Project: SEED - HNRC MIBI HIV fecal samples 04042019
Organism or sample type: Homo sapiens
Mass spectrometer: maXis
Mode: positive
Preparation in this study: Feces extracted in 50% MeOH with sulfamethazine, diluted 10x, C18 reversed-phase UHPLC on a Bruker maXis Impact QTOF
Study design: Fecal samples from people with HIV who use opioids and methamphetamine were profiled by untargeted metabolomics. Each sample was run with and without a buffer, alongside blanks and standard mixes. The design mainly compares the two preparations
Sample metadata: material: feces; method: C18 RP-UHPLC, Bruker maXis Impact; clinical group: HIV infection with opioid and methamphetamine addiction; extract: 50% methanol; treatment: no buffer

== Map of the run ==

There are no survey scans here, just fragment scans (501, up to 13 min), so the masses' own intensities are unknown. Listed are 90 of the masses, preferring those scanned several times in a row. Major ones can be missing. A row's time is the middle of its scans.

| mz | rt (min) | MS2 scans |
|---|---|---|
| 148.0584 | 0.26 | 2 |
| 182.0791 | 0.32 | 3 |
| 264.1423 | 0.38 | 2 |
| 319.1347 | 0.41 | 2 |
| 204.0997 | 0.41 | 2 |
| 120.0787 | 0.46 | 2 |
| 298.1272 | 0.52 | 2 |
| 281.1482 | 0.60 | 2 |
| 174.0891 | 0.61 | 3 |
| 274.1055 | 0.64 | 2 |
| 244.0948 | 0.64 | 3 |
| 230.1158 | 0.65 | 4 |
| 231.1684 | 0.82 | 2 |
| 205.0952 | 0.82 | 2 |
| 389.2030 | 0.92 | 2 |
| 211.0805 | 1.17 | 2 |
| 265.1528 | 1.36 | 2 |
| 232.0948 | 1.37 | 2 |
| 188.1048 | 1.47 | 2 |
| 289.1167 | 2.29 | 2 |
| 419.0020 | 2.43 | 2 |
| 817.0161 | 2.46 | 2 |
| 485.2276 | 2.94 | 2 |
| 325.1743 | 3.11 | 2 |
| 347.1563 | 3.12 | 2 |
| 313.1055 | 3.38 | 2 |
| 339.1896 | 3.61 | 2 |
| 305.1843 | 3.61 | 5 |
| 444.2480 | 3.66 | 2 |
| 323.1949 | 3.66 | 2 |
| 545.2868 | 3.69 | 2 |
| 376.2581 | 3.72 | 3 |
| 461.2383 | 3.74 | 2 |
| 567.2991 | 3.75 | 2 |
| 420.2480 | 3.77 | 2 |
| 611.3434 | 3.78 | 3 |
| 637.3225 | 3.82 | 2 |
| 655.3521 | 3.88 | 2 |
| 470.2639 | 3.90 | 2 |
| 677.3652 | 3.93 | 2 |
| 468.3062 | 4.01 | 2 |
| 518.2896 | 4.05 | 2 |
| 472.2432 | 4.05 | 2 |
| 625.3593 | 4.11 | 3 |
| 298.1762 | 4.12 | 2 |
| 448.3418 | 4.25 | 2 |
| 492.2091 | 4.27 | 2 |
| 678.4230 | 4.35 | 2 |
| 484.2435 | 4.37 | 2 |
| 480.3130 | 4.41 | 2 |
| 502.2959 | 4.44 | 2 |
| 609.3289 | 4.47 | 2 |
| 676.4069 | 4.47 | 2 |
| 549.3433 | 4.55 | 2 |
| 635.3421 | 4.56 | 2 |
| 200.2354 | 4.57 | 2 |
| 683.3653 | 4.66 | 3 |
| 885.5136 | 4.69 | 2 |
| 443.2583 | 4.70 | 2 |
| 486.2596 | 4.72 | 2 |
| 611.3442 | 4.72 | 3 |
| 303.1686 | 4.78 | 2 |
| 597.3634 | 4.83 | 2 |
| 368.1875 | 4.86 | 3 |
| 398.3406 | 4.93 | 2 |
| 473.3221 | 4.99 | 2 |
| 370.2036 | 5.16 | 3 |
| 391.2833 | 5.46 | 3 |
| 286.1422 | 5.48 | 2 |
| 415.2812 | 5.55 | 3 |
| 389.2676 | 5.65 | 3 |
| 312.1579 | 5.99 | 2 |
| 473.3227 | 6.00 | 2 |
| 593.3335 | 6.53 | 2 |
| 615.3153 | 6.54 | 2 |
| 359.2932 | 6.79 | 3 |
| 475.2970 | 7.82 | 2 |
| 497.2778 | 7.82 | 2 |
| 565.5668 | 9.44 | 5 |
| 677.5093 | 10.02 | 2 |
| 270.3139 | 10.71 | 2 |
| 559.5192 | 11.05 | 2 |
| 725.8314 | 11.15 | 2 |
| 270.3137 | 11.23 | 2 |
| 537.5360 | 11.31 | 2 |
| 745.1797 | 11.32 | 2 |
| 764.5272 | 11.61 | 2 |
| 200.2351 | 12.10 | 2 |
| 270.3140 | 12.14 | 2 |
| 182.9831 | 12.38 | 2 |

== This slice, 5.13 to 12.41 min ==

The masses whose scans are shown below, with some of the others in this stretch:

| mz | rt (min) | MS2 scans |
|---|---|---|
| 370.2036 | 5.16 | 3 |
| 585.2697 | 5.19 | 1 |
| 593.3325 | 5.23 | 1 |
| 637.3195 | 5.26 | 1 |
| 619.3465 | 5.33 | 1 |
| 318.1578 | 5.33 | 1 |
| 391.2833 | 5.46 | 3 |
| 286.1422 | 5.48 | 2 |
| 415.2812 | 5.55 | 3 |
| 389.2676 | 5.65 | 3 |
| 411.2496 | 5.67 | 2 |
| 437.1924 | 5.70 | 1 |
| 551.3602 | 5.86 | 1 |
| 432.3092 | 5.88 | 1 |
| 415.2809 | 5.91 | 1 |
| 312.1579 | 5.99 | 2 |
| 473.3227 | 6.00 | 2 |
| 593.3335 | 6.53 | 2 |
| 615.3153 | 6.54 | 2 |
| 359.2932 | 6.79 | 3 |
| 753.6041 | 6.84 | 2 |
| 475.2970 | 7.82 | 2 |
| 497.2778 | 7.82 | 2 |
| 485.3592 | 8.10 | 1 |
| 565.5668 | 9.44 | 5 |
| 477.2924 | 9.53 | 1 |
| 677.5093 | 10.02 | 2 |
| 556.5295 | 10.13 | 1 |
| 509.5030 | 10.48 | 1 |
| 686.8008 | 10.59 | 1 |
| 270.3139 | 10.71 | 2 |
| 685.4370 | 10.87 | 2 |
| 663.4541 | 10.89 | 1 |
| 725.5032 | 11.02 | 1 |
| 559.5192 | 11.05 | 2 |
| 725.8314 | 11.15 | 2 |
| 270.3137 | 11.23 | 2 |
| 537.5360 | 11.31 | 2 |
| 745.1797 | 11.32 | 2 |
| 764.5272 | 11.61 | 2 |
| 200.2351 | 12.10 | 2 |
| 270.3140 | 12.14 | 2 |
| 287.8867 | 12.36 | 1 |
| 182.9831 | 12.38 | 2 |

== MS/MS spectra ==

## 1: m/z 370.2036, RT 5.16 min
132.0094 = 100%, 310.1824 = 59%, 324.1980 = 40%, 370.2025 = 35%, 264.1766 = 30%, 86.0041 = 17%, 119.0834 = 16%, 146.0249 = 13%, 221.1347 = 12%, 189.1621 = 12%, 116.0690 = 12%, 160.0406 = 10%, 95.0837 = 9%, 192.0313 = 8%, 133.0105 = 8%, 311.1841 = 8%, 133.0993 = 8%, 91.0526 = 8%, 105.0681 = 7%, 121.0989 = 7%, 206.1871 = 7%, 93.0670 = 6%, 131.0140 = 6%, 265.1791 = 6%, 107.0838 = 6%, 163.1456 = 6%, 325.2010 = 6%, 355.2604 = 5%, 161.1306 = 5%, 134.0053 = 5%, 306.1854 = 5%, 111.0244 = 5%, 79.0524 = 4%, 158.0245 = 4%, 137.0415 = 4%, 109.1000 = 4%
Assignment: Ion C19H32NO4S+, likely [M+H]+ of C19H31NO4S; structure open. Class: Carboxylic acids and derivatives.
Peak formulas, by exact mass:
  79.0524: C6H7+
  86.0041: C3H4NS+
  91.0526: C7H7+
  95.0837: C7H11+
  105.0681: C8H9+
  107.0838: C8H11+
  111.0244: C6H7S+
  116.0690: C5H10NO2+
  119.0834: C9H11+
  121.0989: C9H13+
  131.0140: C5H7O2S+
  132.0094: C4H6NO2S+
  133.0993: C10H13+
  134.0053: C7H4NS+
  146.0249: C5H8NO2S+
  158.0245: C6H8NO2S+
  160.0406: C6H10NO2S+
  161.1306: C12H17+
  163.1456: C12H19+
  189.1621: C14H21+
  192.0313: C6H10NO4S+
  206.1871: C14H24N+
  221.1347: C14H21S+
  264.1766: C16H26NS+
  306.1854: C18H28NOS+ (loss of CH2O2 + H2O)
  370.2025: precursor

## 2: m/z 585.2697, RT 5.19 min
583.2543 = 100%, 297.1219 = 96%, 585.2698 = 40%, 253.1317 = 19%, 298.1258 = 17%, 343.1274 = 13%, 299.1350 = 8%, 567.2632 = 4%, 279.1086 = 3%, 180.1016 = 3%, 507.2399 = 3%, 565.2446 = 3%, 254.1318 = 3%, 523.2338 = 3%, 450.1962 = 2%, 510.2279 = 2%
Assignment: Tentative composition C33H37N4O6+. Class: Tetrapyrroles and derivatives. A better scan would help confirm this.
Peak formulas, by exact mass:
  253.1317: C16H17N2O+
  297.1219: C17H17N2O3+
  299.1350: C17H19N2O3+
  585.2698: precursor

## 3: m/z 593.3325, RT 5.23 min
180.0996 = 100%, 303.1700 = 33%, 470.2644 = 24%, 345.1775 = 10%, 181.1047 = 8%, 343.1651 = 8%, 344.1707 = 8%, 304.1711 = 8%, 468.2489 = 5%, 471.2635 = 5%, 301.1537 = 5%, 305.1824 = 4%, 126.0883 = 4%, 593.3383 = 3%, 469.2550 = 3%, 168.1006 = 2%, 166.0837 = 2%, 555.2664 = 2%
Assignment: Tentatively Urobilinogen, CCC1=C(C)C(Cc2[nH]c(Cc3[nH]c(CC4NC(=O)C(C)=C4CC)c(C)c3CCC(=O)O)c(CCC(=O)O)c2C)NC1=O (C33H44N4O6, [M+H]+). Class: Tetrapyrroles and derivatives.
Structure candidates for C33H44N4O6 [M+H]+, most likely first:
  Urobilinogen, CCC1=C(C)C(Cc2[nH]c(Cc3[nH]c(CC4NC(=O)C(C)=C4CC)c(C)c3CCC(=O)O)c(CCC(=O)O)c2C)NC1=O (0.63)
  CCC1=C(C)C(Cc2[nH]c(Cc3[nH]c(CC4NC(=O)C(CC)=C4C)c(C)c3CCC(=O)O)c(CCC(=O)O)c2C)NC1=O (0.06)
  other (0.31)
Peak formulas, by exact mass:
  180.0996: C10H14NO2+
  303.1700: C22H23O+
  343.1651: C24H23O2+
  344.1707: C22H22N3O+
  345.1775: C19H25N2O4+
  468.2489: C31H34NO3+
  470.2644: C31H36NO3+

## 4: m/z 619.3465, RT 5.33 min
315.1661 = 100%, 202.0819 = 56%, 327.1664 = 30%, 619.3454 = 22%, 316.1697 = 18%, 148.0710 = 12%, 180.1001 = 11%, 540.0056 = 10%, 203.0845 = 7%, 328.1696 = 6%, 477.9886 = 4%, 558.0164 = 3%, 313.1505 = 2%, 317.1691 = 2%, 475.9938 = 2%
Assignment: [M+Na]+ of C33H48N4O6, probably Stercobilinogen, CCC1C(=O)NC(Cc2[nH]c(Cc3[nH]c(CC4NC(=O)C(C)C4CC)c(C)c3CCC(=O)O)c(CCC(=O)O)c2C)C1C.
Structure candidates for C33H48N4O6 [M+Na]+, most likely first:
  Stercobilinogen, CCC1C(=O)NC(Cc2[nH]c(Cc3[nH]c(CC4NC(=O)C(C)C4CC)c(C)c3CCC(=O)O)c(CCC(=O)O)c2C)C1C (0.71)
  other (0.29)
Peak formulas, by exact mass:
  180.1001: C10H14NO2+
  202.0819: C10H13NNaO2+
  619.3454: precursor

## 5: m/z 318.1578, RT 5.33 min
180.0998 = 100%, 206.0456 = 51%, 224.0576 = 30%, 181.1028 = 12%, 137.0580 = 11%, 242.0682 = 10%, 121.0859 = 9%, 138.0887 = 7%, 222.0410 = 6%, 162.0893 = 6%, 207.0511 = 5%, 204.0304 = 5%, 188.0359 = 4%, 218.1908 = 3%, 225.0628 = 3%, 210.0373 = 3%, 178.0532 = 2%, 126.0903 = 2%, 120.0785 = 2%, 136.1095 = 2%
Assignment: Formula: undetermined. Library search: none.

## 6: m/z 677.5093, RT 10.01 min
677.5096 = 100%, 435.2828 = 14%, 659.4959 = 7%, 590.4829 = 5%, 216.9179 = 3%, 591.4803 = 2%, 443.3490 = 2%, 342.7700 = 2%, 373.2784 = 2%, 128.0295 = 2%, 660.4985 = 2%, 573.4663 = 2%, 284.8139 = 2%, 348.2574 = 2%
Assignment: Precursor loses H2O to 659.4959. Formula candidates: C39H69N2O7+ 0.31. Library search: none.

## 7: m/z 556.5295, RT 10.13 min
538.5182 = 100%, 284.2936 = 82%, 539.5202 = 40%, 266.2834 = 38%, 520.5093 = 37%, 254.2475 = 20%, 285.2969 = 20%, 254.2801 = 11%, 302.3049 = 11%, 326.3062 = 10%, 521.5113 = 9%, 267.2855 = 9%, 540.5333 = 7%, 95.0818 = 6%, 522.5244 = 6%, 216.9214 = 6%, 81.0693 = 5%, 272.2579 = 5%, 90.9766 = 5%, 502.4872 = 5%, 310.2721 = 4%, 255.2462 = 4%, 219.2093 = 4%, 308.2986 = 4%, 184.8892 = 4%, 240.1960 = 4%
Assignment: The ion is C34H70NO4+. A better scan would help confirm this.

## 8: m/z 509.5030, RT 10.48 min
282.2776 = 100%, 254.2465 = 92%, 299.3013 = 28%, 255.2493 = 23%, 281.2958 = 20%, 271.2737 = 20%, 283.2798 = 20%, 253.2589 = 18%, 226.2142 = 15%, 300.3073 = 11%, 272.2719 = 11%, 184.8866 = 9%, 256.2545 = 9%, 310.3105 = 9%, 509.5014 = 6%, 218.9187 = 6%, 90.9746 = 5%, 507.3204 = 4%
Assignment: [M+H]+ of C32H64N2O2; a weak lead is N-[2-(tetradecanoylamino)ethyl]hexadecanamide, CCCCCCCCCCCCCCCC(=O)NCCNC(=O)CCCCCCCCCCCCC or something close to it. A better scan would help confirm this.
Peak formulas, by exact mass:
  226.2142: C14H28NO+
  254.2465: C16H32NO+
  282.2776: C18H36NO+
  299.3013: C18H39N2O+
  509.5014: precursor

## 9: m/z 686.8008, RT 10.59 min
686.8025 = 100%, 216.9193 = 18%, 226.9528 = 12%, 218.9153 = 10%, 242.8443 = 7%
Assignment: Likely inorganic or metal-containing ion.

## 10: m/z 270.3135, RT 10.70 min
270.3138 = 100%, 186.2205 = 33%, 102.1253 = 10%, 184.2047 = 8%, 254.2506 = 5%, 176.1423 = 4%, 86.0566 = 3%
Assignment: The ion is C18H40N+. Class: Organonitrogen compounds. A better scan would help confirm this.
Peak formulas, by exact mass:
  184.2047: C12H26N+ (loss of C6H14)
  186.2205: C12H28N+ (loss of C6H12)
  270.3138: precursor

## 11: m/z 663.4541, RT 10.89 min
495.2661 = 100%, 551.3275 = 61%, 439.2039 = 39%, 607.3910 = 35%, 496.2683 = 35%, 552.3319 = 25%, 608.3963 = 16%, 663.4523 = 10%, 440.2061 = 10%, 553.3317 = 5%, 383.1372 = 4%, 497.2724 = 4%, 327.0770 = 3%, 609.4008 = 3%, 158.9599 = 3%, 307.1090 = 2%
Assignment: [M+H]+ of C42H63O4P, probably Tris(2,4-di-tert-butylphenyl)phosphate, CC(C)(C)c1ccc(OP(=O)(Oc2ccc(C(C)(C)C)cc2C(C)(C)C)Oc2ccc(C(C)(C)C)cc2C(C)(C)C)c(C(C)(C)C)c1.

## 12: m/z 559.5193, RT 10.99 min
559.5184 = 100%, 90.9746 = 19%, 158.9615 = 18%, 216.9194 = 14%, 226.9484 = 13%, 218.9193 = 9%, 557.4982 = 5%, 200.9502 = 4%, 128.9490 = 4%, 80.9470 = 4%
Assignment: Likely inorganic or metal-containing ion.

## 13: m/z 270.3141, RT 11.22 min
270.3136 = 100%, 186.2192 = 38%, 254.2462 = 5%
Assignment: The ion is C18H40N+. Class: Organonitrogen compounds.
Peak formulas, by exact mass:
  186.2192: C12H28N+ (loss of C6H12)
  270.3136: precursor

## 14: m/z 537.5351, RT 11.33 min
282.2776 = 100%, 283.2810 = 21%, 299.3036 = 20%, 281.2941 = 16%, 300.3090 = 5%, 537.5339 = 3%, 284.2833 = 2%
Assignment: [M+H]+ of C34H68N2O2; a weak lead is N-[2-(hexadecanoylamino)ethyl]hexadecanamide, CCCCCCCCCCCCCCCC(=O)NCCNC(=O)CCCCCCCCCCCCCCC or something close to it. Class: Fatty Acyls.
Peak formulas, by exact mass:
  282.2776: C18H36NO+
  299.3036: C18H39N2O+
  537.5339: precursor

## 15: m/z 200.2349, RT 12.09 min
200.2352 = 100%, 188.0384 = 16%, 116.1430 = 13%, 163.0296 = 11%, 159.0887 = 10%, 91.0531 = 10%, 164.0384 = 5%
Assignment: Tentative composition C13H30N+.

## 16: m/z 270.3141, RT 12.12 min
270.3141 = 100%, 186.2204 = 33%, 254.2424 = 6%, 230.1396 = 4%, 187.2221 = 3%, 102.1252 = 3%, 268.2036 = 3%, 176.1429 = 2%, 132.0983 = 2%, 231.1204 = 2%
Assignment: The ion is C18H40N+. Class: Organonitrogen compounds. A better scan would help confirm this.
Peak formulas, by exact mass:
  186.2204: C12H28N+ (loss of C6H12)
  270.3141: precursor

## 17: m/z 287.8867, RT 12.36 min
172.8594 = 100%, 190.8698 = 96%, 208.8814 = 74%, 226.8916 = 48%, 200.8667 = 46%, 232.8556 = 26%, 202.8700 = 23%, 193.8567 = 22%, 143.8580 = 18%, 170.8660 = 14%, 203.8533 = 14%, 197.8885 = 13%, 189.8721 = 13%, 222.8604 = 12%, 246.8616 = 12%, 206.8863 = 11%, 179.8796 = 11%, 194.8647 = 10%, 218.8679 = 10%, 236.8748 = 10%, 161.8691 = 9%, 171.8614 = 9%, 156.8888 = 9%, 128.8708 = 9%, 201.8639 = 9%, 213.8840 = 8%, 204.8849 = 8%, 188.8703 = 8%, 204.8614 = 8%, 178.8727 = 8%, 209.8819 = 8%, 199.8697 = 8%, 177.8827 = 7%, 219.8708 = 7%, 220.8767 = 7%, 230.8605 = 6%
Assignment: Likely inorganic or metal-containing ion.

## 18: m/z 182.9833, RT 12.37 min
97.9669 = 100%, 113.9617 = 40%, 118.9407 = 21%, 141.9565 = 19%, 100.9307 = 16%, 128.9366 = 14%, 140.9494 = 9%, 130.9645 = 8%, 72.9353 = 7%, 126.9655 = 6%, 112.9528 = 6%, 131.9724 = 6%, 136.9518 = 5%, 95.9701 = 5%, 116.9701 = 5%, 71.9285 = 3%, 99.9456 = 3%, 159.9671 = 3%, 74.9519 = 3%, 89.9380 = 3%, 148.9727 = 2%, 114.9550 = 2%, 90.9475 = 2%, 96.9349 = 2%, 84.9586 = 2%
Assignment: Likely inorganic or metal-containing ion.

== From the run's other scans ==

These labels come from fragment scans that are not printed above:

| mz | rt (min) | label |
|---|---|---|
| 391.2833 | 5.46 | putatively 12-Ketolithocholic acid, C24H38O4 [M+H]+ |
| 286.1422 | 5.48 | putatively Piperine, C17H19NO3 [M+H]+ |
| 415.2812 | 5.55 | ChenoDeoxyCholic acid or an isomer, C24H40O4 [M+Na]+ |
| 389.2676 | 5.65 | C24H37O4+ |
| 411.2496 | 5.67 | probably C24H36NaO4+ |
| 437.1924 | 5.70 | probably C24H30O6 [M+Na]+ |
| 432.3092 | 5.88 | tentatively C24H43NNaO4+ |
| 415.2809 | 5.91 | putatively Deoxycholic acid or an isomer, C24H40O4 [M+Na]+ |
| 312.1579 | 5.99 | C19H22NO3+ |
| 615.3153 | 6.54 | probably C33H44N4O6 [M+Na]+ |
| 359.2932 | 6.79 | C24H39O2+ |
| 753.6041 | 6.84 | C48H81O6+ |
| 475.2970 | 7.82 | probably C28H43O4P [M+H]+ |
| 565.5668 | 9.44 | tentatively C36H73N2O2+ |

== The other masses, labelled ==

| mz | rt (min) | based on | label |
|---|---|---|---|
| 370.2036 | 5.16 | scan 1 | probably C19H31NO4S [M+H]+ |
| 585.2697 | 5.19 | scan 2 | tentatively C33H37N4O6+ |
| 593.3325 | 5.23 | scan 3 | tentatively Urobilinogen, C33H44N4O6 [M+H]+ |
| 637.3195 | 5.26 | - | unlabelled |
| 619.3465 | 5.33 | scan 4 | likely Stercobilinogen, C33H48N4O6 [M+Na]+ |
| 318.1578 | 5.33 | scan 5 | unlabelled |
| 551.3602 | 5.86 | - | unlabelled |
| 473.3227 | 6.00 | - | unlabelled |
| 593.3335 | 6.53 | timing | probably [M+H]+ of the molecule that gives 615.3153 (C33H44N4O6) |
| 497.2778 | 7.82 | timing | probably [M+Na]+ of the molecule that gives 475.2970 (C28H43O4P) |
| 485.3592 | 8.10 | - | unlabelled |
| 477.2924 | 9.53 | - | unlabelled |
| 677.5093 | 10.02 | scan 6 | unlabelled |
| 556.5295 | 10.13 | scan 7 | probably C34H70NO4+ |
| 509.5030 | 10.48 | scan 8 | tentatively N-[2-(tetradecanoylamino)ethyl]hexadecanamide or an isomer, C32H64N2O2 [M+H]+, usually a lab contaminant |
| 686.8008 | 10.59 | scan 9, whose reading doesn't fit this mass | unlabelled |
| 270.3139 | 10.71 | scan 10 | probably C18H40N+ |
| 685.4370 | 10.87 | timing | probably [M+Na]+ of the molecule that gives 663.4541 (likely Tris(2,4-di-tert-butylphenyl)phosphate), usually a lab contaminant |
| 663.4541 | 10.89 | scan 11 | likely Tris(2,4-di-tert-butylphenyl)phosphate, C42H63O4P [M+H]+, usually a lab contaminant |
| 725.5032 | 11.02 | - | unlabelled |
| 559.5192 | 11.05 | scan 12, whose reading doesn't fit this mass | unlabelled |
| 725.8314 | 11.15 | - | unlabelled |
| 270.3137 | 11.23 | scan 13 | C18H40N+ |
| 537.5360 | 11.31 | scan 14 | tentatively N-[2-(hexadecanoylamino)ethyl]hexadecanamide or an isomer, C34H68N2O2 [M+H]+, usually a lab contaminant |
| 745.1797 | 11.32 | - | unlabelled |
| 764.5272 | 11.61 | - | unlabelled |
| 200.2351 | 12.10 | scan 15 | tentatively C13H30N+ |
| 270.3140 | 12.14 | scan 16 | probably C18H40N+ |
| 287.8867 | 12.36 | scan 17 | probably an inorganic or metal-containing ion |
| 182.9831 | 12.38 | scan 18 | probably an inorganic or metal-containing ion |

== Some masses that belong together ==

- At 6.54 min, 2 masses probably come from one molecule, C33H44N4O6: 615.3153 [M+Na]+ and 593.3335 [M+H]+.
- At 7.82 min, 2 masses probably come from one molecule, C28H43O4P: 475.2970 [M+H]+ and 497.2778 [M+Na]+.
- At 10.89 min, 2 masses probably come from one molecule, likely Tris(2,4-di-tert-butylphenyl)phosphate (C42H63O4P), usually a lab contaminant: 663.4541 [M+H]+ and 685.4370 [M+Na]+.